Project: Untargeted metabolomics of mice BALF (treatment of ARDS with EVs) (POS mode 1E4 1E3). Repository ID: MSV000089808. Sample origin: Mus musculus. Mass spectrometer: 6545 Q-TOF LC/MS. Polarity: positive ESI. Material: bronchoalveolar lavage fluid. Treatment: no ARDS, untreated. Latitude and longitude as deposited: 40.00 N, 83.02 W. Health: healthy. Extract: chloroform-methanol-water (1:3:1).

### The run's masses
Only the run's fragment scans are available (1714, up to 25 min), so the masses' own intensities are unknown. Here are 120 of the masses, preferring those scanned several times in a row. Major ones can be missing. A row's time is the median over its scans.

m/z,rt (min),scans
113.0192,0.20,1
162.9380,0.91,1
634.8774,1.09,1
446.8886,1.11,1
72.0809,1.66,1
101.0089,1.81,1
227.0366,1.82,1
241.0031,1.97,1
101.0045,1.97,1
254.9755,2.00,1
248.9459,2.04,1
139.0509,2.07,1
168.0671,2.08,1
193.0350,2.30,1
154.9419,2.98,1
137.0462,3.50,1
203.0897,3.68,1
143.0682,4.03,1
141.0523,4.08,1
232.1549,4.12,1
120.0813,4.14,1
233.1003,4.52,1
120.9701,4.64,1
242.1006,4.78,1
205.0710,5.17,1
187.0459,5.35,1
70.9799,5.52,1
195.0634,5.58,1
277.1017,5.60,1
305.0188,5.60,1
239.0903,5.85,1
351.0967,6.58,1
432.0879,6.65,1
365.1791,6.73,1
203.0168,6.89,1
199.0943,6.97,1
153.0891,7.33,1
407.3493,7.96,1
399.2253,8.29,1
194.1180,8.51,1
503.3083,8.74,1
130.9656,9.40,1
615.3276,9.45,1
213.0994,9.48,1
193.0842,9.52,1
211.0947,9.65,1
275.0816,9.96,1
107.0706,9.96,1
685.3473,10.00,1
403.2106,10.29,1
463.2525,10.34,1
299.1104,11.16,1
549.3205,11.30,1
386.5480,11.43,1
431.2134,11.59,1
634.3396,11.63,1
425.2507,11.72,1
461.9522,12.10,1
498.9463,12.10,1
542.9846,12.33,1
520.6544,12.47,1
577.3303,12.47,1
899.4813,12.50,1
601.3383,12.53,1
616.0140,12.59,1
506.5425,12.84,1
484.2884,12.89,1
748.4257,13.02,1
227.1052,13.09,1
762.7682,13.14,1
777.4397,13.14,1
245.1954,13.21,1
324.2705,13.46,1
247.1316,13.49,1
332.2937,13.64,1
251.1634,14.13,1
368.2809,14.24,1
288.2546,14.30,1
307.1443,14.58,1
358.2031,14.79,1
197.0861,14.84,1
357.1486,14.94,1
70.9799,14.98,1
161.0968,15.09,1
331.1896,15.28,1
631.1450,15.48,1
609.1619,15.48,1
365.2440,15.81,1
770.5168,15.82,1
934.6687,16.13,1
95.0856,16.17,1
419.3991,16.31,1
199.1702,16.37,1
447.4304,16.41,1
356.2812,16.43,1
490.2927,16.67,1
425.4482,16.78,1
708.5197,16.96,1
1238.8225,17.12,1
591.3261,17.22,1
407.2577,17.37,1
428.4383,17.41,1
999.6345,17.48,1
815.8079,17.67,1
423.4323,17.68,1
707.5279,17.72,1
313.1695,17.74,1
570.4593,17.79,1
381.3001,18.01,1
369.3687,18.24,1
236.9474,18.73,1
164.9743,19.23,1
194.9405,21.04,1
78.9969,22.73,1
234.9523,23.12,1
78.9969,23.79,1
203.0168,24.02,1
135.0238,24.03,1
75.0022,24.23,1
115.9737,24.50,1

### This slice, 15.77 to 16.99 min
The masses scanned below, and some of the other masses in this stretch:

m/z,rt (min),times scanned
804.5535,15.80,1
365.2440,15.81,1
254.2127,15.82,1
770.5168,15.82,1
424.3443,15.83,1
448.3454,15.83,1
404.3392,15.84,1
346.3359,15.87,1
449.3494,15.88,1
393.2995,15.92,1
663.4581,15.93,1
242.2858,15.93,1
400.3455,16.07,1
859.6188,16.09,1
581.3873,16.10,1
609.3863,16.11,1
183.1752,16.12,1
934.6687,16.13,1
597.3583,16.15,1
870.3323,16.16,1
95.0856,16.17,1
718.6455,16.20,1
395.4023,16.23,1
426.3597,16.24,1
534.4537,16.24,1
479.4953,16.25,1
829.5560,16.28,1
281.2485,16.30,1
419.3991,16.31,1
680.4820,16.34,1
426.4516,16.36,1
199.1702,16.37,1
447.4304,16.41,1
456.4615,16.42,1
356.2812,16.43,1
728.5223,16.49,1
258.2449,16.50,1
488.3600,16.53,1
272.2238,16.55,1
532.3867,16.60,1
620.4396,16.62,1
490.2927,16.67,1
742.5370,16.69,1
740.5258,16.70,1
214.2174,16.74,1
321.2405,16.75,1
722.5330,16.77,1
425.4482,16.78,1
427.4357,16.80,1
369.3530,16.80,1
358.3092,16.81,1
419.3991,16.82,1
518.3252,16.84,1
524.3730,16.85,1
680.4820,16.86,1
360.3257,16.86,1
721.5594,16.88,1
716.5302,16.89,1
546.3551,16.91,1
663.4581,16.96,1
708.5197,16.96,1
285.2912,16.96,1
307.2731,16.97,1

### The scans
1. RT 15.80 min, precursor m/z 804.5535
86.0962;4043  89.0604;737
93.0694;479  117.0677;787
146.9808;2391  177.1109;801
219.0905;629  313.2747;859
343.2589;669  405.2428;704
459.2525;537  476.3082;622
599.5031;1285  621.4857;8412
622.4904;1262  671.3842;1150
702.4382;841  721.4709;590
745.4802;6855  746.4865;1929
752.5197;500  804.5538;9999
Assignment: C44H80NO8P, [M+Na]+: PC 36:4 or an isomer (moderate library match). Sum composition; the individual chains are not resolved.
Assigned peaks:
- m/z 86.0962 C5H12N+
- m/z 313.2747 C19H37O3+
- m/z 745.4802 C41H71NaO8P+
- m/z 804.5538 C44H80NNaO8P+ precursor

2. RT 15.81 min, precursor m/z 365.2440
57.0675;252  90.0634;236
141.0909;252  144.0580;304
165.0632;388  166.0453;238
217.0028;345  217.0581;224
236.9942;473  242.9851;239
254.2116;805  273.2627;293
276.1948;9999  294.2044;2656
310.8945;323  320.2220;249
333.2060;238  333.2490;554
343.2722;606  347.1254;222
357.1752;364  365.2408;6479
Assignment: Ranked ion formulas (unconfirmed): C20H33N2O4+, score 0.11. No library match.

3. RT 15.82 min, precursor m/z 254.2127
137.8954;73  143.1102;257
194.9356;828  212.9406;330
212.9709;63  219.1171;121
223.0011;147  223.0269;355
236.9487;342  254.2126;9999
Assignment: Best ion formula, uncertain: C15H28NO2+.

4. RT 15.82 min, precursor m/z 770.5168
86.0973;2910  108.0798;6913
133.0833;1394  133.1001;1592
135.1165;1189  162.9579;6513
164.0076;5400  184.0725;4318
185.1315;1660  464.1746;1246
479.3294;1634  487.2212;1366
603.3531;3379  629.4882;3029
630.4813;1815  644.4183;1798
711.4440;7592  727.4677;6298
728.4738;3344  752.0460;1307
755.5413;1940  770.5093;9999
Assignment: Mass differences fit C3H9N to 711.4440. No confident formula. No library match.

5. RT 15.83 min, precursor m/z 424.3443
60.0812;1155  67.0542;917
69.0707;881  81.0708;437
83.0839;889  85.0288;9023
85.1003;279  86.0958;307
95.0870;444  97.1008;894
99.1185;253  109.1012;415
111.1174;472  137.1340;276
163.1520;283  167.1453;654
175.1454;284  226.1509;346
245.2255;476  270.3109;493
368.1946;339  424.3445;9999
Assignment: The ion is C25H46NO4+. Likely class: Fatty Acyls.
Assigned peaks:
- m/z 60.0812 C3H10N+
- m/z 67.0542 C5H7+
- m/z 69.0707 C5H9+
- m/z 81.0708 C6H9+
- m/z 85.0288 C4H5O2+
- m/z 97.1008 C7H13+
- m/z 109.1012 C8H13+
- m/z 111.1174 C8H15+
- m/z 245.2255 C18H29+
- m/z 424.3445 C25H46NO4+ precursor

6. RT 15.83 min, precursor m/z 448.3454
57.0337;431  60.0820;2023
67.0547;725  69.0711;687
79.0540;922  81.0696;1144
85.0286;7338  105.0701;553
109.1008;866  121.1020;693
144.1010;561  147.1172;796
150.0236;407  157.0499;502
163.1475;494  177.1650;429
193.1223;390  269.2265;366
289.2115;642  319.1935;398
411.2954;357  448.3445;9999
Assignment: Tentative: CAR 20:4 (C27H45NO4, [M+H]+). The chain is known only by its carbons and double bonds.
Assigned peaks:
- m/z 60.0820 C3H10N+
- m/z 67.0547 C5H7+
- m/z 69.0711 C5H9+
- m/z 79.0540 C6H7+
- m/z 81.0696 C6H9+
- m/z 85.0286 C4H5O2+
- m/z 105.0701 C8H9+
- m/z 109.1008 C8H13+
- m/z 121.1020 C9H13+
- m/z 147.1172 C11H15+
- m/z 157.0499 C7H9O4+
- m/z 163.1475 C12H19+
- m/z 177.1650 C13H21+
- m/z 269.2265 C20H29+
- m/z 448.3445 C27H46NO4+ precursor

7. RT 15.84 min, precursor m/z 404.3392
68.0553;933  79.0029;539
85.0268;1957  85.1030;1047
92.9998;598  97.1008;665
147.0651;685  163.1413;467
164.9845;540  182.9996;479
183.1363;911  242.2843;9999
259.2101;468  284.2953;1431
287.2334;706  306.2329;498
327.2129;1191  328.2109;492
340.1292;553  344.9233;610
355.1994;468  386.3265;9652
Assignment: Likely formula C22H45NO5 ([M+H]+, ion C22H46NO5+).
Assigned peaks:
- m/z 97.1008 C7H13+
- m/z 147.0651 C6H11O4+
- m/z 242.2843 C16H36N+
- m/z 284.2953 C18H38NO+
- m/z 386.3265 C22H44NO4+

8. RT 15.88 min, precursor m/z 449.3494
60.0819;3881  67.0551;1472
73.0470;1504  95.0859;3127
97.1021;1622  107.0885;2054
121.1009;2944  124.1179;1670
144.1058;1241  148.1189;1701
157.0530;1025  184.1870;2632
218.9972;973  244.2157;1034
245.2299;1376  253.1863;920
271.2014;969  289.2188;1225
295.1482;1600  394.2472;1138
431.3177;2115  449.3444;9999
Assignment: No confident formula. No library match.

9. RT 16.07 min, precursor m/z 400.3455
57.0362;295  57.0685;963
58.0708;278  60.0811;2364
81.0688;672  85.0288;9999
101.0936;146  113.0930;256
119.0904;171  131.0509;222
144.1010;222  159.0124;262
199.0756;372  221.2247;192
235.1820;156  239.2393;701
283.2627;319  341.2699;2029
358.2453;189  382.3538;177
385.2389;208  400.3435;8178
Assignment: Best ion formula, uncertain: C23H46NO4+. This scan alone may not settle the call.
Assigned peaks:
- m/z 60.0811 C3H10N+
- m/z 85.0288 C4H5O2+
- m/z 341.2699 C20H37O4+
- m/z 400.3435 C23H46NO4+ precursor

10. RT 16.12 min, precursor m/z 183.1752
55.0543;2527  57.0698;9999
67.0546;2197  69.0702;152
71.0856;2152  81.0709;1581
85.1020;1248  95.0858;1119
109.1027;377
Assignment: Likely Dodecanoic acid, CCCCCCCCCCCC(=O)O or a close isomer (C12H24O2, [M+H-H2O]+). Likely class: Fatty Acyls.
Assigned peaks:
- m/z 55.0543 C4H7+
- m/z 57.0698 C4H9+
- m/z 67.0546 C5H7+
- m/z 71.0856 C5H11+
- m/z 81.0709 C6H9+
- m/z 85.1020 C6H13+
- m/z 95.0858 C7H11+

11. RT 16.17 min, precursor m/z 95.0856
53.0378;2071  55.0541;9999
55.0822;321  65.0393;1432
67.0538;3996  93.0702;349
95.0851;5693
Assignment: The ion is C7H11+.
Assigned peaks:
- m/z 53.0378 C4H5+
- m/z 55.0541 C4H7+
- m/z 65.0393 C5H5+
- m/z 67.0538 C5H7+
- m/z 95.0851 C7H11+ precursor

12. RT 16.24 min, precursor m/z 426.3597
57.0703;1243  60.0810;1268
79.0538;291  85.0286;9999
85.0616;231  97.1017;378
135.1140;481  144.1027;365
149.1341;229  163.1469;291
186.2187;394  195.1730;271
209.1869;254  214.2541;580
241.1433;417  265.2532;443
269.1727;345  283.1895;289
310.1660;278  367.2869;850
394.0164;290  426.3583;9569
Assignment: Lipid: CAR 18:1 (C25H47NO4, [M+H]+).
Assigned peaks:
- m/z 57.0703 C4H9+
- m/z 60.0810 C3H10N+
- m/z 85.0286 C4H5O2+
- m/z 214.2541 C14H32N+
- m/z 241.1433 C13H21O4+
- m/z 265.2532 C18H33O+
- m/z 367.2869 C22H39O4+
- m/z 426.3583 C25H48NO4+ precursor

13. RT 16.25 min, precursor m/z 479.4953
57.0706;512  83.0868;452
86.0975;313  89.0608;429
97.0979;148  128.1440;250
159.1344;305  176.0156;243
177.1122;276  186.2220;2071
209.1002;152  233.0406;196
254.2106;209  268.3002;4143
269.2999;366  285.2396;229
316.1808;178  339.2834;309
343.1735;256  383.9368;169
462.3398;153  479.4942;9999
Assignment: Ranked ion formulas (unconfirmed): C31H63N2O+, score 0.56. If right, neutral C31H62N2O, [M+H]+. If C31H63N2O+: peaks explained: 268.3002 C18H38N+, 186.2220 C12H28N+, 128.1440 C8H18N+, 86.0975 C5H12N+, 83.0868 C6H11+, 57.0706 C4H9+. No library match.

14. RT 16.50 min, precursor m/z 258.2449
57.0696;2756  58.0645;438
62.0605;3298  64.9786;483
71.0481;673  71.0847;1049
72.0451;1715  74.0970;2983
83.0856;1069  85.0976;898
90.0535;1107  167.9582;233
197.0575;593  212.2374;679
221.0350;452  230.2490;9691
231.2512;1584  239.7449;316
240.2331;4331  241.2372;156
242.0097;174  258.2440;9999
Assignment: Likely formula C15H31NO2 ([M+H]+, ion C15H32NO2+).
Assigned peaks:
- m/z 57.0696 C4H9+
- m/z 58.0645 C3H8N+
- m/z 62.0605 C2H8NO+
- m/z 71.0481 C4H7O+
- m/z 71.0847 C5H11+
- m/z 72.0451 C3H6NO+
- m/z 74.0970 C4H12N+
- m/z 83.0856 C6H11+
- m/z 212.2374 C14H30N+
- m/z 230.2490 C14H32NO+
- m/z 240.2331 C15H30NO+
- m/z 258.2440 C15H32NO2+ precursor
Candidates for C15H31NO2 [M+H]+, with the chance of each:
- CCCCCCCCCCCCN(C=O)CCO (in silico) 20%
- not listed 80%

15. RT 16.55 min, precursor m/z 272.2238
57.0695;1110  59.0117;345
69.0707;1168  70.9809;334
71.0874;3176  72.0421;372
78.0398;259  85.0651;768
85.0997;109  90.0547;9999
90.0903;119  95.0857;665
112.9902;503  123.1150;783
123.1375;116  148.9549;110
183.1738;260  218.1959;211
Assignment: Likely formula C15H29NO3 ([M+H]+, ion C15H30NO3+). Likely class: Carboxylic acids and derivatives.
Assigned peaks:
- m/z 57.0695 C4H9+
- m/z 69.0707 C5H9+
- m/z 85.0651 C5H9O+
- m/z 90.0547 C3H8NO2+
- m/z 95.0857 C7H11+

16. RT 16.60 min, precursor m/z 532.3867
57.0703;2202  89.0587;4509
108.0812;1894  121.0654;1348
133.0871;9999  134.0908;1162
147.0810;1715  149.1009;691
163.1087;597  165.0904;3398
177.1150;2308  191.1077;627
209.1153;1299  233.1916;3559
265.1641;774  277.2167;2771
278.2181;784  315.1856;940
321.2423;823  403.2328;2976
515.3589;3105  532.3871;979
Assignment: The ion is C28H54NO8+. Likely class: Benzene and substituted derivatives.
Assigned peaks:
- m/z 57.0703 C4H9+
- m/z 121.0654 C8H9O+
- m/z 147.0810 C10H11O+
- m/z 165.0904 C10H13O2+
- m/z 191.1077 C12H15O2+
- m/z 233.1916 C16H25O+
- m/z 265.1641 C12H25O6+
- m/z 277.2167 C18H29O2+
- m/z 403.2328 C20H35O8+
- m/z 515.3589 C28H51O8+
- m/z 532.3871 C28H54NO8+ precursor

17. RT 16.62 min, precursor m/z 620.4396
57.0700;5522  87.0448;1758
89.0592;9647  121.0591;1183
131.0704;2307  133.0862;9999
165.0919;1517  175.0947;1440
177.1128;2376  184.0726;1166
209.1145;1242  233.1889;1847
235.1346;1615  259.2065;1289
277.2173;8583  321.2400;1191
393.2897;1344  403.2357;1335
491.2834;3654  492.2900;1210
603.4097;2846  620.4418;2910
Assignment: Likely formula C32H58O10 ([M+NH4]+, ion C32H62NO10+).
Assigned peaks:
- m/z 57.0700 C4H9+
- m/z 87.0448 C4H7O2+
- m/z 89.0592 C4H9O2+
- m/z 131.0704 C6H11O3+
- m/z 133.0862 C6H13O3+
- m/z 165.0919 C10H13O2+
- m/z 177.1128 C8H17O4+
- m/z 233.1889 C16H25O+
- m/z 235.1346 C14H19O3+
- m/z 259.2065 C18H27O+
- m/z 277.2173 C18H29O2+
- m/z 403.2357 C20H35O8+
- m/z 491.2834 C24H43O10+
- m/z 603.4097 C32H59O10+
- m/z 620.4418 C32H62NO10+ precursor
Candidates for C32H58O10 [M+NH4]+, with the chance of each:
- Igepal CA, CC(C)(C)CC(C)(C)c1ccc(OCCOCCOCCOCCOCCOCCOCCOCCOCCO)cc1 48%
- CCCCCCCCc1ccc(OCCOCCOCCOCCOCCOCCOCCOCCOCCO)cc1 10%
- not listed 42%

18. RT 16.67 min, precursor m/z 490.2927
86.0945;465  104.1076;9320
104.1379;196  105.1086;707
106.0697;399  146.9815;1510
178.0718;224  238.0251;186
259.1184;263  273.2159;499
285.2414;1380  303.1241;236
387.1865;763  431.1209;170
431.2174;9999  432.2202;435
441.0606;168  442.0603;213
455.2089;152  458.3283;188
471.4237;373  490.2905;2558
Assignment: LPC 14:0, C22H46NO7P, [M+Na]+ (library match). Branching and the place of the chain on the backbone are not determined.
Assigned peaks:
- m/z 104.1076 C5H14NO+
- m/z 146.9815 C2H5NaO4P+
- m/z 285.2414 C17H33O3+
- m/z 431.2174 C19H37NaO7P+
- m/z 490.2905 C22H46NNaO7P+ precursor

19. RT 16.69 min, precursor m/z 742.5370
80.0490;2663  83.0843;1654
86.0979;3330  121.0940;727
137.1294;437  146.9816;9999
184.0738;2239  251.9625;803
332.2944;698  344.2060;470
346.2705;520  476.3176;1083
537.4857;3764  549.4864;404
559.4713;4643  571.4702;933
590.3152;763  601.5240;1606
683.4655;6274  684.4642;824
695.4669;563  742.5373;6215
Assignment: Best ion formula, uncertain: C39H78NNaO8P+.
Assigned peaks:
- m/z 80.0490 C5H6N+
- m/z 146.9816 C2H5NaO4P+
- m/z 346.2705 C20H37NNaO2+
- m/z 683.4655 C36H69NaO8P+
- m/z 742.5373 C39H78NNaO8P+ precursor

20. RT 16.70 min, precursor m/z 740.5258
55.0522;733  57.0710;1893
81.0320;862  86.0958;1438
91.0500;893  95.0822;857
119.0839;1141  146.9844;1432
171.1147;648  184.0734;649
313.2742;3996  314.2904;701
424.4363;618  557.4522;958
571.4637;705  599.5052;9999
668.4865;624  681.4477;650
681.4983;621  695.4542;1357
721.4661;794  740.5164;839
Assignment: The ion is C41H75NO8P+. Likely class: Glycerophospholipids.
Assigned peaks:
- m/z 57.0710 C4H9+
- m/z 86.0958 C5H12N+
- m/z 146.9844 C4H4O4P+
- m/z 184.0734 C5H15NO4P+
- m/z 313.2742 C19H37O3+
- m/z 599.5052 C39H67O4+
- m/z 681.4477 C38H66O8P+
- m/z 740.5164 C41H75NO8P+ precursor

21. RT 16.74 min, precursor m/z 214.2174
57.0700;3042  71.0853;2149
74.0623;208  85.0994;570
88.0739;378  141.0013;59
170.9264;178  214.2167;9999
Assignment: The ion is C13H28NO+.
Assigned peaks:
- m/z 57.0700 C4H9+
- m/z 71.0853 C5H11+
- m/z 214.2167 C13H28NO+ precursor

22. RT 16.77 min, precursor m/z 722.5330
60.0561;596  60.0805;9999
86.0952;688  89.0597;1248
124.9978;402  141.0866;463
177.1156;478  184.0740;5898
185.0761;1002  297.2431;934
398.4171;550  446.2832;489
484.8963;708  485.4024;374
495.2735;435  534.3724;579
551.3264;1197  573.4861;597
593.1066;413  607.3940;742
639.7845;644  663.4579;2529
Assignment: Mass differences fit C3H9N to 663.4579. No confident formula. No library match.

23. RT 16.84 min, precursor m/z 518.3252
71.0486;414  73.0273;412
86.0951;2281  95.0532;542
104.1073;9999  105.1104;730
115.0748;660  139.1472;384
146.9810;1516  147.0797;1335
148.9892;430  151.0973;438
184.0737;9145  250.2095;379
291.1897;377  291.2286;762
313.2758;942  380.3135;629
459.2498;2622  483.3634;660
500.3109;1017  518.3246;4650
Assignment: The ion is C24H50NNaO7P+. Likely class: Glycerophospholipids.
Assigned peaks:
- m/z 71.0486 C4H7O+
- m/z 104.1073 C5H14NO+
- m/z 115.0748 C6H11O2+
- m/z 146.9810 C2H5NaO4P+
- m/z 147.0797 C10H11O+
- m/z 151.0973 C6H15O4+
- m/z 291.2286 C17H32NaO2+
- m/z 313.2758 C19H37O3+
- m/z 380.3135 C21H43NNaO3+
- m/z 459.2498 C21H41NaO7P+
- m/z 500.3109 C24H48NNaO6P+
- m/z 518.3246 C24H50NNaO7P+ precursor

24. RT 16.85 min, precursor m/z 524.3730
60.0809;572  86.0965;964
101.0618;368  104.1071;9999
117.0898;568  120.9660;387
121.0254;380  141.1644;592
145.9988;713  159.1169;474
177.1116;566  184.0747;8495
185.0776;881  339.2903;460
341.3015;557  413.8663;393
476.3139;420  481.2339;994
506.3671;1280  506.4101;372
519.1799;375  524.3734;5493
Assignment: Fragments are those of a lysophosphatidylcholine. Mass fits LPC 18:0, C26H54NO7P, as [M+H]+. The spectrum gives chain length, not branching or attachment site.
Assigned peaks:
- m/z 60.0809 C3H10N+
- m/z 86.0965 C5H12N+
- m/z 104.1071 C5H14NO+
- m/z 141.1644 C10H21+
- m/z 159.1169 C12H15+
- m/z 184.0747 C5H15NO4P+
- m/z 339.2903 C21H39O3+
- m/z 476.3139 C24H47NO6P+
- m/z 524.3734 C26H55NO7P+ precursor

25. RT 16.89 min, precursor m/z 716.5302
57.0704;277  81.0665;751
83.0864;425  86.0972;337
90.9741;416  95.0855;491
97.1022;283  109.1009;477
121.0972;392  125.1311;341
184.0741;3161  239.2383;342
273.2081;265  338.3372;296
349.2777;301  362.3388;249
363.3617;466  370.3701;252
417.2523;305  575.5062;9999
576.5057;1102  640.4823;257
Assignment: Best ion formula, uncertain: C39H75NO8P+. Likely class: Glycerophospholipids.
Assigned peaks:
- m/z 83.0864 C6H11+
- m/z 95.0855 C7H11+
- m/z 109.1009 C8H13+
- m/z 184.0741 C5H15NO4P+
- m/z 363.3617 C25H47O+
- m/z 575.5062 C37H67O4+

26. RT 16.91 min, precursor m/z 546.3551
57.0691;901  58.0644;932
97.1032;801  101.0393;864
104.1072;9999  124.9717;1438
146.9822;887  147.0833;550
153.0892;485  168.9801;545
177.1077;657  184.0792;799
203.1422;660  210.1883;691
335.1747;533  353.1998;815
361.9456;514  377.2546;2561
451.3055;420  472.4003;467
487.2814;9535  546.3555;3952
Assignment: Elutes with scan 24, and the two masses fit one molecule, C26H54NO7P, as [M+H]+ there and [M+Na]+ here. Lipid PC O-18:0 (C26H54NO7P, [M+Na]+); chains and positions are not fixed.
Assigned peaks:
- m/z 57.0691 C4H9+
- m/z 58.0644 C3H8N+
- m/z 101.0393 C8H5+
- m/z 104.1072 C5H14NO+
- m/z 146.9822 C2H5NaO4P+
- m/z 153.0892 C7H14NaO2+
- m/z 487.2814 C23H45NaO7P+
- m/z 546.3555 C26H54NNaO7P+ precursor

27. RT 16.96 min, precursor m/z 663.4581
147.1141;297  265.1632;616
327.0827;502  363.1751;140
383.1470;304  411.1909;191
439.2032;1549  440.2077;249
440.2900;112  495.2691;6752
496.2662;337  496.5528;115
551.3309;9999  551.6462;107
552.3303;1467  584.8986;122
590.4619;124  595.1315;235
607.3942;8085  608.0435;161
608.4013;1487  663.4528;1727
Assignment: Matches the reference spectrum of Tris(2,4-di-tert-butylphenyl)phosphate. Formula C42H63O4P, ion [M+H]+, structure CC(C)(C)c1cc(C(C)(C)C)ccc1OP(=O)(Oc1ccc(C(C)(C)C)cc1C(C)(C)C)Oc1ccc(C(C)(C)C)cc1C(C)(C)C. Isomers are not excluded. (Organic phosphoric acids and derivatives).
Assigned peaks:
- m/z 439.2032 C26H32O4P+
- m/z 495.2691 C30H40O4P+
- m/z 551.3309 C34H48O4P+
- m/z 607.3942 C38H56O4P+
- m/z 608.4013 C38H57O4P+•
- m/z 663.4528 C42H64O4P+ precursor

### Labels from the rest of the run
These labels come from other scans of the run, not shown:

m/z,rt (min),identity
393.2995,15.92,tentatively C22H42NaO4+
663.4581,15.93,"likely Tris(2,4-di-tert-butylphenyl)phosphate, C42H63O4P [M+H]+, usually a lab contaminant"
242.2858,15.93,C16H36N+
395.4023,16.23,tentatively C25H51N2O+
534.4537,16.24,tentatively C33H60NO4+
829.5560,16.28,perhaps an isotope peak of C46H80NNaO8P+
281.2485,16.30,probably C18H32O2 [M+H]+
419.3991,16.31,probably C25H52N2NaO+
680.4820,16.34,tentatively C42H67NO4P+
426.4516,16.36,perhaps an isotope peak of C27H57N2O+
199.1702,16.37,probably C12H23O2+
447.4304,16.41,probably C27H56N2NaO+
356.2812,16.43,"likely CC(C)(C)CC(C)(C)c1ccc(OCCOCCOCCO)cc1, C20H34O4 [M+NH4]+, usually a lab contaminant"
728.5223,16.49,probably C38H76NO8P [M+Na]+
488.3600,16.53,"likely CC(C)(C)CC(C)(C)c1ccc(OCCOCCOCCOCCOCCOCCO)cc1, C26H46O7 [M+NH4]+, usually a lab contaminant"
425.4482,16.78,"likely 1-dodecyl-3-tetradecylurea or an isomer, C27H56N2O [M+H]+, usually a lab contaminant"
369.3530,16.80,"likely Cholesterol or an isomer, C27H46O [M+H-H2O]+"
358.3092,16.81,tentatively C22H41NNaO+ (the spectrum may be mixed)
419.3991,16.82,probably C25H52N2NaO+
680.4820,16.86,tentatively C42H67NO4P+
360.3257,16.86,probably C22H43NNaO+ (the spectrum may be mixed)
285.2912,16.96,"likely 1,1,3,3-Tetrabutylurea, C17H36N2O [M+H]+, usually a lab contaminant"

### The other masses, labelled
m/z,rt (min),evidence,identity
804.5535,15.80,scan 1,"tentatively PC 36:4 or an isomer, C44H80NO8P [M+Na]+"
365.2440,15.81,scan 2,unknown
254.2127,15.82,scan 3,tentatively C15H28NO2+
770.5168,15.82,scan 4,unknown
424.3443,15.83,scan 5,C25H46NO4+
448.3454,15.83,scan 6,"tentatively CAR 20:4 or an isomer, C27H45NO4 [M+H]+"
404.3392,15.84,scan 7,probably C22H45NO5 [M+H]+
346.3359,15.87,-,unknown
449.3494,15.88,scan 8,unknown
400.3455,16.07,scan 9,tentatively C23H46NO4+
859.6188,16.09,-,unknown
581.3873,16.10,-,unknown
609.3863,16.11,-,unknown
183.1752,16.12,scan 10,"likely Dodecanoic acid or an isomer, C12H24O2 [M+H-H2O]+"
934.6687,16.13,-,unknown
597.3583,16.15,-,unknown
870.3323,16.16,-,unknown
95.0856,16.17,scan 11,C7H11+
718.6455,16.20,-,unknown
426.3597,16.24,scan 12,"CAR 18:1, C25H47NO4 [M+H]+"
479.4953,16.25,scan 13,unknown
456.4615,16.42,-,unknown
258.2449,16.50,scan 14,probably C15H31NO2 [M+H]+
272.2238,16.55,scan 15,probably C15H29NO3 [M+H]+
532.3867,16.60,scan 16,"C28H54NO8+, in a PEG-type series, so probably a contaminant"
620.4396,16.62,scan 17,"probably C32H58O10 [M+NH4]+, in a PEG-type series, so probably a contaminant"
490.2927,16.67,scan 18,"putatively LPC 14:0, C22H46NO7P [M+Na]+"
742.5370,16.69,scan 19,tentatively C39H78NNaO8P+
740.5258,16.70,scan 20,C41H75NO8P+
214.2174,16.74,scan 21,C13H28NO+
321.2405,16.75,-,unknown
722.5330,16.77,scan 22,unknown
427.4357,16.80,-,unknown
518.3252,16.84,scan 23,C24H50NNaO7P+
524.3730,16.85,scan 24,"LPC 18:0, C26H54NO7P [M+H]+"
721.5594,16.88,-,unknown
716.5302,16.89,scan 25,tentatively C39H75NO8P+
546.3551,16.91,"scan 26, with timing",probably [M+Na]+ of the molecule that gives 524.3730 (LPC 18:0)
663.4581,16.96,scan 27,"putatively Tris(2,4-di-tert-butylphenyl)phosphate, C42H63O4P [M+H]+, usually a lab contaminant"
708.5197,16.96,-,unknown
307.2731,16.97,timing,"probably [M+Na]+ of the molecule that gives 285.2912 (likely 1,1,3,3-Tetrabutylurea), usually a lab contaminant"

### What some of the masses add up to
- At 16.85 min, 2 masses probably come from one molecule, LPC 18:0 (C26H54NO7P): 524.3730 [M+H]+ and 546.3551 [M+Na]+.
- At 16.96 min, 2 masses probably come from one molecule, likely 1,1,3,3-Tetrabutylurea (C17H36N2O), usually a lab contaminant: 285.2912 [M+H]+ and 307.2731 [M+Na]+.